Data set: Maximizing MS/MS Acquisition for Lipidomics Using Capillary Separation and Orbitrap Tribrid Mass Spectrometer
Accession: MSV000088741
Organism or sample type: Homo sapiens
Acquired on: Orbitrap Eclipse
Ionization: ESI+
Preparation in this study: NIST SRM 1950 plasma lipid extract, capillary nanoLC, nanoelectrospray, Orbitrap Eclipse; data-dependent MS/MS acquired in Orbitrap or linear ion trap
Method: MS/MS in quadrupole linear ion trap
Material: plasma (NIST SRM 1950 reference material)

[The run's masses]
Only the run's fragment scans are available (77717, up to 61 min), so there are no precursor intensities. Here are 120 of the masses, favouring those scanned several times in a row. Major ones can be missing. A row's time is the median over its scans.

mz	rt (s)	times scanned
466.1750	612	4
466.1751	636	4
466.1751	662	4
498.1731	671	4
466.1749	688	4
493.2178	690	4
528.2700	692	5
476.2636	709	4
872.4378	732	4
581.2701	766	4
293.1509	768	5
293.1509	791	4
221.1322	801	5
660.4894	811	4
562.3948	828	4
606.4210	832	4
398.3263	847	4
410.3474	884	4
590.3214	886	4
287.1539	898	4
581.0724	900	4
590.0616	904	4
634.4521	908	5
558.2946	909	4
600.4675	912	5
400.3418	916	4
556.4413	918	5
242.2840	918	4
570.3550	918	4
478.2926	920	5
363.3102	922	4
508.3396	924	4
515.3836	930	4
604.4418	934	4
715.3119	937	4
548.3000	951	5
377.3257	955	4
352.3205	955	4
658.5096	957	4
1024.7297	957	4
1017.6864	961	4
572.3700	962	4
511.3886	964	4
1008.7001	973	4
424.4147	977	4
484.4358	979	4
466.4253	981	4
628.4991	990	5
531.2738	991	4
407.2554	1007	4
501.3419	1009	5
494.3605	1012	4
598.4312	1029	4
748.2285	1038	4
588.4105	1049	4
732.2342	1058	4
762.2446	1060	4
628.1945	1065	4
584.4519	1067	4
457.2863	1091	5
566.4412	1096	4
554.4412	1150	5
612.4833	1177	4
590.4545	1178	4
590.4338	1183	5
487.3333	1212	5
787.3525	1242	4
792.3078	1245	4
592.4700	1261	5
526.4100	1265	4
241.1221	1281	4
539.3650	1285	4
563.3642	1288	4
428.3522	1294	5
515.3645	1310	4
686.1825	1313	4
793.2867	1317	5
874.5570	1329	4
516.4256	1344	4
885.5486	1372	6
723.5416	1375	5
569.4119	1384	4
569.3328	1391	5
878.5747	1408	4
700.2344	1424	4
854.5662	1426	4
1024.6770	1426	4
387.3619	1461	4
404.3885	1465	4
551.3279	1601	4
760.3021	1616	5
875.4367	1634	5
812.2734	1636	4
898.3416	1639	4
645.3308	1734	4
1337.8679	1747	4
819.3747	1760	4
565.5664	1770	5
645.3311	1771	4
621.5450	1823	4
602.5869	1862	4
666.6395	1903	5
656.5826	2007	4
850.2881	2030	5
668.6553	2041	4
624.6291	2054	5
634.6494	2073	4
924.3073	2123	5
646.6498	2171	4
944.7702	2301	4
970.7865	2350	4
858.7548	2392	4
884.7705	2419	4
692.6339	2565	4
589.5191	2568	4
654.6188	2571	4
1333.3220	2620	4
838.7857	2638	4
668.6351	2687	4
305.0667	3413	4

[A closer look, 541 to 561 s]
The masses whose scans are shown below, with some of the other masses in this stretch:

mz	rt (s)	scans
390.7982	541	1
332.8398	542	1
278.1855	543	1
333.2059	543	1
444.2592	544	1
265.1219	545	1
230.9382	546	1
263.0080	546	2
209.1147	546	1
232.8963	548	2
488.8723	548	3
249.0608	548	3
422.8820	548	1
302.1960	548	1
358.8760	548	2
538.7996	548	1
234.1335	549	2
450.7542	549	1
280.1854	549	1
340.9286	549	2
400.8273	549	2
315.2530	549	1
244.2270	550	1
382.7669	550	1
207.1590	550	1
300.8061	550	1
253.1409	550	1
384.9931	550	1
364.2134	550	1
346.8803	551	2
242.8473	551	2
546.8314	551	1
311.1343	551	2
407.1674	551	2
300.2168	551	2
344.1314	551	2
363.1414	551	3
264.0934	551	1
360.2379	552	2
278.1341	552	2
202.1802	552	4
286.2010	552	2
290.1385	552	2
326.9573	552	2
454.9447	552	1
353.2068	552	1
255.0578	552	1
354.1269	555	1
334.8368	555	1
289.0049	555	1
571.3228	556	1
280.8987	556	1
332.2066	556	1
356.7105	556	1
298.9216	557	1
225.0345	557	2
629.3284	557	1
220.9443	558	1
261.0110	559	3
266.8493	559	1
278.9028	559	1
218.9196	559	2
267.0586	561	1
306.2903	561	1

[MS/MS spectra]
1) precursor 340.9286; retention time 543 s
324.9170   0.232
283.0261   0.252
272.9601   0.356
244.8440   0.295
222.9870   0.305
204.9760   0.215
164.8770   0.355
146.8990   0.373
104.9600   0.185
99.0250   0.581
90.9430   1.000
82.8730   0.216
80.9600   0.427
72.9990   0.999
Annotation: Reads as inorganic or metal-containing ion.

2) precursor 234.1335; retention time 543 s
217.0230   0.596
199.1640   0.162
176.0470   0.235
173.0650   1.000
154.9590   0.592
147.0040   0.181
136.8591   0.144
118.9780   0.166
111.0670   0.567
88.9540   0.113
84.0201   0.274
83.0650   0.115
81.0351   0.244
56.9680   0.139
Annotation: Tentative composition C10H20NO5+. Much of the strong signal is not assigned to this ion.

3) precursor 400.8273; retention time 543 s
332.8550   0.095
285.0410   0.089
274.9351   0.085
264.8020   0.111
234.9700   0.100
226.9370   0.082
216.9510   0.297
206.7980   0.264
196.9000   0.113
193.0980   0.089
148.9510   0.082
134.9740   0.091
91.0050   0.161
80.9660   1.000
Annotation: Reads as inorganic or metal-containing ion.

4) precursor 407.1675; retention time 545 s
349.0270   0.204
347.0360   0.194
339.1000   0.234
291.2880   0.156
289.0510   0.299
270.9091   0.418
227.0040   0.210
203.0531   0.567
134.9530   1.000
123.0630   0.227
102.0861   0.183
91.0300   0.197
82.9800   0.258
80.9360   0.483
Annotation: Tentative composition C19H28NaO8+.

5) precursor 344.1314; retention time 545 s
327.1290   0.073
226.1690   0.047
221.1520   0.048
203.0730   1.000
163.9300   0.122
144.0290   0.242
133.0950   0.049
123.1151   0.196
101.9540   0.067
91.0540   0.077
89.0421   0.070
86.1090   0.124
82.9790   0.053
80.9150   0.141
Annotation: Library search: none. Formula candidates: C19H22NO3S+ 0.45.

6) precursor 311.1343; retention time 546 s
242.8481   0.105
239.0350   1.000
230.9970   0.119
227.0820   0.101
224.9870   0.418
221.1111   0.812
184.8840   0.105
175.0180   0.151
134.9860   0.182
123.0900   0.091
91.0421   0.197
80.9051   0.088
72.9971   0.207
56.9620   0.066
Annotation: Reads as siloxane background ion. This scan alone may not settle the call.

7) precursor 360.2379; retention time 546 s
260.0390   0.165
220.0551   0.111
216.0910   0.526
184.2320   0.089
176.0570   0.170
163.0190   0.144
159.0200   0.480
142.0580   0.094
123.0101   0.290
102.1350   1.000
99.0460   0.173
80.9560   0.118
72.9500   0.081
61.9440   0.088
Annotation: Tentative composition C18H34NO6+. This scan alone may not settle the call. Much of the strong signal is not assigned to this ion.

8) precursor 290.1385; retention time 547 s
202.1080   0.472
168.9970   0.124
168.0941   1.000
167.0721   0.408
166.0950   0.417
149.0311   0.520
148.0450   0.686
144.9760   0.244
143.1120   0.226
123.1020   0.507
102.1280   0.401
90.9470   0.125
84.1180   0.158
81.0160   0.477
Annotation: Tentative composition C16H20NO4+. Much of the strong signal is not assigned to this ion.

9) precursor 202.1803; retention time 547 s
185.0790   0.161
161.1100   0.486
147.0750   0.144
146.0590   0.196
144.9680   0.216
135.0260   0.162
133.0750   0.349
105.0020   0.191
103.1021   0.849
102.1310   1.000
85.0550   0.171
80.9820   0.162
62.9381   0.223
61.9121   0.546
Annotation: Tentative composition C11H24NO2+. Much of the strong signal is not assigned to this ion.

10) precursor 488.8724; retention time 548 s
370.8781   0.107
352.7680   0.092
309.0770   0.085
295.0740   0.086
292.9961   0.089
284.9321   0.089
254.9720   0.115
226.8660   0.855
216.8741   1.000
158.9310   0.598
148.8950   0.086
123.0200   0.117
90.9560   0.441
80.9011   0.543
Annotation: Reads as inorganic or metal-containing ion.

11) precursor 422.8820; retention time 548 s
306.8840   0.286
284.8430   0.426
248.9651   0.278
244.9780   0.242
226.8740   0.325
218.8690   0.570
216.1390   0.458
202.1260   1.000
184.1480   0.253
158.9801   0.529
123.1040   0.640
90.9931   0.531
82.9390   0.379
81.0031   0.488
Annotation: Reads as inorganic or metal-containing ion. This scan alone may not settle the call.

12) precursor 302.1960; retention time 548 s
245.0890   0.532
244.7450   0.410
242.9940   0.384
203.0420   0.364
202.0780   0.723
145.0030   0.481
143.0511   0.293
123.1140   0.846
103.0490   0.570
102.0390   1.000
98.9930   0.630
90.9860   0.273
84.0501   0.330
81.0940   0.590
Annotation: Tentative composition C15H28NO5+. Much of the strong signal is not assigned to this ion.

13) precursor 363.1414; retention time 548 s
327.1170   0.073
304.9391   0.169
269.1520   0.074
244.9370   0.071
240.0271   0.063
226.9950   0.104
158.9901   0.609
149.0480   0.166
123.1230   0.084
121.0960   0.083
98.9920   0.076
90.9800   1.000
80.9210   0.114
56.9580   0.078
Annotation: Tentative composition C17H24NaO7+. Another ion of the same compound would help confirm this.

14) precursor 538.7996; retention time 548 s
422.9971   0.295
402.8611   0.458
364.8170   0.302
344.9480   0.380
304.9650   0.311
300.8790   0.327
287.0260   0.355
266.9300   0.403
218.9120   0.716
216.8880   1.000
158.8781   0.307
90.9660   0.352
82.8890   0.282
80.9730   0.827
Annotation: Reads as inorganic or metal-containing ion.

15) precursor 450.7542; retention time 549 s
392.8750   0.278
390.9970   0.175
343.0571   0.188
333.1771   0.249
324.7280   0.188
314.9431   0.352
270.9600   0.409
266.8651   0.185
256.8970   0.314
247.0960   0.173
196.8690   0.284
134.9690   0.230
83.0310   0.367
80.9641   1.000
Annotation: Reads as inorganic or metal-containing ion.

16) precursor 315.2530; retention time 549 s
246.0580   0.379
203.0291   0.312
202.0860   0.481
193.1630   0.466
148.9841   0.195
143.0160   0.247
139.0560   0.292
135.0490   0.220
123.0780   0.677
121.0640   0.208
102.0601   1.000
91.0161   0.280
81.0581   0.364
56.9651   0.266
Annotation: Tentative composition C18H35O4+. This scan alone may not settle the call. Much of the strong signal is not assigned to this ion.

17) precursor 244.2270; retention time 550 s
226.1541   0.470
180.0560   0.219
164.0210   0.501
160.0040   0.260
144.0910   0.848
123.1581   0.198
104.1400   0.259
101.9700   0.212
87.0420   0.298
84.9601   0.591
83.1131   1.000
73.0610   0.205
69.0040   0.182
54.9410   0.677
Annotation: Tentative composition C14H30NO2+. Much of the strong signal is not assigned to this ion.

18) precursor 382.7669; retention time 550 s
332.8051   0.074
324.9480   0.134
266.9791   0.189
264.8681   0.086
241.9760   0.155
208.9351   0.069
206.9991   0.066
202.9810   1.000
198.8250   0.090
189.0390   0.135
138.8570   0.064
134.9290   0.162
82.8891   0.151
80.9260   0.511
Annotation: Reads as inorganic or metal-containing ion.

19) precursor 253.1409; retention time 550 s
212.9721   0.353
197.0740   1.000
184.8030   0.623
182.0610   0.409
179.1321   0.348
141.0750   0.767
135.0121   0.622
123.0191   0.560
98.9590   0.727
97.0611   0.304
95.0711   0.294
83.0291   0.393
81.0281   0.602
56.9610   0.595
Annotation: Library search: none. No formula scored well.

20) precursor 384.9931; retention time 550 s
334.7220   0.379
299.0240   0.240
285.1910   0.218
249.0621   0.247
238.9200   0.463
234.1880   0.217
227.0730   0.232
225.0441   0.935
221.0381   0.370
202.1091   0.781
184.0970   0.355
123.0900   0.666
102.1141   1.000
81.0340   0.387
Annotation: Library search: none. No formula scored well.

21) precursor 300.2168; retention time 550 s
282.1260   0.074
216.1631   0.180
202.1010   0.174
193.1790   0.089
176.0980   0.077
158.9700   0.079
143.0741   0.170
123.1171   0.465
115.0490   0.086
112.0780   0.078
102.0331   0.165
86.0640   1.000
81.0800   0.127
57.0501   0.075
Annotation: Tentative composition C16H30NO4+. Much of the strong signal is not assigned to this ion.

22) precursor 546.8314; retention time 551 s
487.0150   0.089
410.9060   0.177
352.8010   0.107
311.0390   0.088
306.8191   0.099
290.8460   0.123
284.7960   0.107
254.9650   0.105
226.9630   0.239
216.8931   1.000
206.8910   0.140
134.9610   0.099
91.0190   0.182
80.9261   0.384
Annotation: Reads as inorganic or metal-containing ion.

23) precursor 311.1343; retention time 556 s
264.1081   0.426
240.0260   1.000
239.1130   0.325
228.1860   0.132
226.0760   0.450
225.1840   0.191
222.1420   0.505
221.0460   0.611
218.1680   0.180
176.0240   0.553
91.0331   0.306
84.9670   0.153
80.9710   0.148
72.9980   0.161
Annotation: Reads as siloxane background ion. This scan alone may not settle the call.

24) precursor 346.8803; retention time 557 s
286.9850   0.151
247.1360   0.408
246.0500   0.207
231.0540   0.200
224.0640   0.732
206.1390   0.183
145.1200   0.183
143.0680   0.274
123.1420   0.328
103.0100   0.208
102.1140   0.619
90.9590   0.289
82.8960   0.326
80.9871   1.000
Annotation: Reads as inorganic or metal-containing ion. This scan alone may not settle the call.

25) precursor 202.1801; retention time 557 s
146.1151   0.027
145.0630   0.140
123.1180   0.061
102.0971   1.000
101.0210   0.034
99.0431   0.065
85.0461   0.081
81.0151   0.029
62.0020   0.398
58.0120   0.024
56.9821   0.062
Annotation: Tentative composition C11H24NO2+.

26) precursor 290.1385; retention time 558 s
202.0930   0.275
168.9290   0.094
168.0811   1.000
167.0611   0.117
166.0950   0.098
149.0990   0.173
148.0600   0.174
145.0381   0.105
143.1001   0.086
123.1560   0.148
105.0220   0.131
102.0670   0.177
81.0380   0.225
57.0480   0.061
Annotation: Ion C16H20NO4+, likely [M+H]+ of C16H19NO4; structure open.
Fragment ions: 168.0811 = C12H10N+; 148.0600 = C5H10NO4+

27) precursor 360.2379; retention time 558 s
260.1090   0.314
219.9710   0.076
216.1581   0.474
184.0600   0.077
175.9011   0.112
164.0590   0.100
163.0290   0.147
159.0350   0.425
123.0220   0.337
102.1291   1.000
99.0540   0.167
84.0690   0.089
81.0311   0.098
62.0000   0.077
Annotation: Tentative composition C18H34NO6+. This scan alone may not settle the call.

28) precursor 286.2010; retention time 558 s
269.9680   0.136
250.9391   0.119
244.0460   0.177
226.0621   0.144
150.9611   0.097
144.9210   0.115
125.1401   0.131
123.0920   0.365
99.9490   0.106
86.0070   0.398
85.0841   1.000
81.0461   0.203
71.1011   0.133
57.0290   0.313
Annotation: Tentative composition C15H28NO4+. This scan alone may not settle the call. Much of the strong signal is not assigned to this ion.

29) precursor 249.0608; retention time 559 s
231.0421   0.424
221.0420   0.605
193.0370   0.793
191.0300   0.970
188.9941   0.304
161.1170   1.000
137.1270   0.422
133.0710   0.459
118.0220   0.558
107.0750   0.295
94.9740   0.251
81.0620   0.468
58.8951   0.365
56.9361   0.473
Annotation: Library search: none. No formula scored well.

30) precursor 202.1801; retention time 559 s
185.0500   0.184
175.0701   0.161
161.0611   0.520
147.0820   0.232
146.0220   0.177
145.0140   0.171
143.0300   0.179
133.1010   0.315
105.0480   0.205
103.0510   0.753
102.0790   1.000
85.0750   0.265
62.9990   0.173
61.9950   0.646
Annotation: Tentative composition C11H24NO2+. Much of the strong signal is not assigned to this ion.

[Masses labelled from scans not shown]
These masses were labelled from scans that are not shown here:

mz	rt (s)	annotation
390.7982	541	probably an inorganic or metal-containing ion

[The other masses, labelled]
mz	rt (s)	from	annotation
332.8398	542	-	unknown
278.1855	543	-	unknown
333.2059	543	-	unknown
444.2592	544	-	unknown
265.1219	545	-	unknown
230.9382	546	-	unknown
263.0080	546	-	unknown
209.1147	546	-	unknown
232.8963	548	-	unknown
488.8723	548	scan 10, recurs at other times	probably an inorganic or metal-containing ion (perhaps background, or a peak's tail)
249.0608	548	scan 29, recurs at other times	unknown (perhaps background, or a peak's tail)
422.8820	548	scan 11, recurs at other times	probably an inorganic or metal-containing ion (perhaps background, or a peak's tail)
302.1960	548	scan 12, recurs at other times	tentatively C15H28NO5+ (the spectrum may be mixed) (perhaps background, or a peak's tail)
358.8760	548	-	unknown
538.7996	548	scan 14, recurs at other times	probably an inorganic or metal-containing ion (perhaps background, or a peak's tail)
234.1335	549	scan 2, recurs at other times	tentatively C10H20NO5+ (the spectrum may be mixed) (perhaps background, or a peak's tail)
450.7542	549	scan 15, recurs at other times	probably an inorganic or metal-containing ion (perhaps background, or a peak's tail)
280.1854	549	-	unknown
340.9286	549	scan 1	probably an inorganic or metal-containing ion
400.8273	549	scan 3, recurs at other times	probably an inorganic or metal-containing ion (perhaps background, or a peak's tail)
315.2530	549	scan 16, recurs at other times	tentatively C18H35O4+ (the spectrum may be mixed) (perhaps background, or a peak's tail)
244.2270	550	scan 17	tentatively C14H30NO2+ (the spectrum may be mixed)
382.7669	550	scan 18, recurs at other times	probably an inorganic or metal-containing ion (perhaps background, or a peak's tail)
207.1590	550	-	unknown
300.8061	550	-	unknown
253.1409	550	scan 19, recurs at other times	unknown (perhaps background, or a peak's tail)
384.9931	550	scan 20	unknown
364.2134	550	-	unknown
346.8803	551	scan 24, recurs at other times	probably an inorganic or metal-containing ion (perhaps background, or a peak's tail)
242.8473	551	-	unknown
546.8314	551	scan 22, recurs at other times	probably an inorganic or metal-containing ion (perhaps background, or a peak's tail)
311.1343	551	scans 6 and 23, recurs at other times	probably a siloxane background ion (perhaps background, or a peak's tail)
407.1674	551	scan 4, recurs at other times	tentatively C19H28NaO8+ (perhaps background, or a peak's tail)
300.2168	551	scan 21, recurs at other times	tentatively C16H30NO4+ (the spectrum may be mixed) (perhaps background, or a peak's tail)
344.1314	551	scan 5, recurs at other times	unknown (perhaps background, or a peak's tail)
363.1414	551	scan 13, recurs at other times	tentatively C17H24NaO7+ (perhaps background, or a peak's tail)
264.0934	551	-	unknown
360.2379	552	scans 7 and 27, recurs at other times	tentatively C18H34NO6+ (the spectrum may be mixed) (perhaps background, or a peak's tail)
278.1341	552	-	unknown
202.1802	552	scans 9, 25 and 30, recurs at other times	tentatively C11H24NO2+ (the spectrum may be mixed) (perhaps background, or a peak's tail)
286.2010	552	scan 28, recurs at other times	tentatively C15H28NO4+ (the spectrum may be mixed) (perhaps background, or a peak's tail)
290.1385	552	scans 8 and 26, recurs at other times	probably C16H19NO4 [M+H]+ (perhaps background, or a peak's tail)
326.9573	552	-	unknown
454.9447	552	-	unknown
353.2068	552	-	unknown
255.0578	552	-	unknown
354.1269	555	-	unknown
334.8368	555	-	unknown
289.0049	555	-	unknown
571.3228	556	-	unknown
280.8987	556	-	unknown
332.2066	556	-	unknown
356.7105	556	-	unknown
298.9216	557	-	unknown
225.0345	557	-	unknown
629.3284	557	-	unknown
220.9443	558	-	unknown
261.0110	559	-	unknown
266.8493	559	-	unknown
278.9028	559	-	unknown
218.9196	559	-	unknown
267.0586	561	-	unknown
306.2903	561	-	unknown